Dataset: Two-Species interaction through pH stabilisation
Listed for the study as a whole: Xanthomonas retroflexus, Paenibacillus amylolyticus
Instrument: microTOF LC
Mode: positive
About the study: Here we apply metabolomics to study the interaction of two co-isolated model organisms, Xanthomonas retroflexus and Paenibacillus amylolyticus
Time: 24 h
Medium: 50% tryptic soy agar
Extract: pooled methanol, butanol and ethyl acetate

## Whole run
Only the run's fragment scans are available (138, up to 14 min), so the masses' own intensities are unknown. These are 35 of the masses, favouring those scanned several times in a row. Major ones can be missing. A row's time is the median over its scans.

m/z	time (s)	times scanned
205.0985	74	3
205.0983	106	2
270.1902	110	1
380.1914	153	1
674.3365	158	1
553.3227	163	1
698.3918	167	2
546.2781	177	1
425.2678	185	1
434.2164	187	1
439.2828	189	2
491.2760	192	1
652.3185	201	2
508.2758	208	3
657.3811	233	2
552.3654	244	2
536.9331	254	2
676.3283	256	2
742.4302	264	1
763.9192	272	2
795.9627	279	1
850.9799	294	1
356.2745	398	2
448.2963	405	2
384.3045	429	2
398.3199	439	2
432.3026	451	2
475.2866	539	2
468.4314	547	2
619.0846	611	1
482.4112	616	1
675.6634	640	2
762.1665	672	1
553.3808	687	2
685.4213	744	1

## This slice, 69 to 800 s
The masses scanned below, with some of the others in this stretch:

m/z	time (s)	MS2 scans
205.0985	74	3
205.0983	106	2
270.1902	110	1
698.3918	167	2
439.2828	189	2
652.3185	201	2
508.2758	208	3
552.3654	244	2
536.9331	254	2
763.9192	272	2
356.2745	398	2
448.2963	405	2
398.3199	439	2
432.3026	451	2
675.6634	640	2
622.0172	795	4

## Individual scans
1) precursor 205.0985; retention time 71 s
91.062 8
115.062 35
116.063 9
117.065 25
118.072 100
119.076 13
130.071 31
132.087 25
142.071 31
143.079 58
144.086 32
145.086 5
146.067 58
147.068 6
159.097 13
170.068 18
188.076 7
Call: The ion is C11H13N2O2+. Some main peaks are unassigned, so the spectrum may be mixed.

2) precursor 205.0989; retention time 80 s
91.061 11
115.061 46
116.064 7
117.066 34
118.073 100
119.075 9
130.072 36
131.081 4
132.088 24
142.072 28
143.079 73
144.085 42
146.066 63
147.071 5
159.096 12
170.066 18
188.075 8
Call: The ion is C11H13N2O2+. Some main peaks are unassigned, so the spectrum may be mixed.

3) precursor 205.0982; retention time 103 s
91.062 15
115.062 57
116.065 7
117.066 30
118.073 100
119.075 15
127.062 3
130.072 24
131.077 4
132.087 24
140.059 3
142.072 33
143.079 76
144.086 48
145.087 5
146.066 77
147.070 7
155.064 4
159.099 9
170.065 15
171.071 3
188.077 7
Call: The ion is C11H13N2O2+. Some main peaks are unassigned, so the spectrum may be mixed.

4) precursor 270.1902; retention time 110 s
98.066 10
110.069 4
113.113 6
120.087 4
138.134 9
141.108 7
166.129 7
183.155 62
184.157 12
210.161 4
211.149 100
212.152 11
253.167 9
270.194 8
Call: Ion formula probably C12H24N5O2+. This scan alone may not settle the call. Some main peaks are unassigned, so the spectrum may be mixed.

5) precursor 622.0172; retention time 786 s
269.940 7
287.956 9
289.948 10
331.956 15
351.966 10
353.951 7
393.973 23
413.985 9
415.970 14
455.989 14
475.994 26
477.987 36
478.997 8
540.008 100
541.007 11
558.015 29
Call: Likely inorganic or metal-containing ion. This scan alone may not settle the call. Confidence 0.73.

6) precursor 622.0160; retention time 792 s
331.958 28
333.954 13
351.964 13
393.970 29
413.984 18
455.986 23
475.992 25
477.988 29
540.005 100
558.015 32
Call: Likely inorganic or metal-containing ion. This scan alone may not settle the call. Confidence 0.74.

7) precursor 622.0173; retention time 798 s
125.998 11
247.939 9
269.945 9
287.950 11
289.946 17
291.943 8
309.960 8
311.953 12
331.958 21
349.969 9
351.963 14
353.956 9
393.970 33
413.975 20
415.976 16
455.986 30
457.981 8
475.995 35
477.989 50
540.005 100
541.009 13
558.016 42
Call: Likely inorganic or metal-containing ion. This scan alone may not settle the call. Confidence 0.63.

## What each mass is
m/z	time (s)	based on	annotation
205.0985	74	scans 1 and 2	probably C11H13N2O2+ (the spectrum may be mixed)
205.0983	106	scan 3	probably C11H13N2O2+ (the spectrum may be mixed)
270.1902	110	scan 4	tentatively C12H24N5O2+ (the spectrum may be mixed)
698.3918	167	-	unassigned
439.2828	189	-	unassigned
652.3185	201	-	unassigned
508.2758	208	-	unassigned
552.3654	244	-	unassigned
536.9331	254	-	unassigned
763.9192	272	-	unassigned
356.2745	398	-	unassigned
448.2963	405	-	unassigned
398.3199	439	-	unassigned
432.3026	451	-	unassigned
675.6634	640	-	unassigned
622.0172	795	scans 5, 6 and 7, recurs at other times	probably an inorganic or metal-containing ion (perhaps background, or a peak's tail)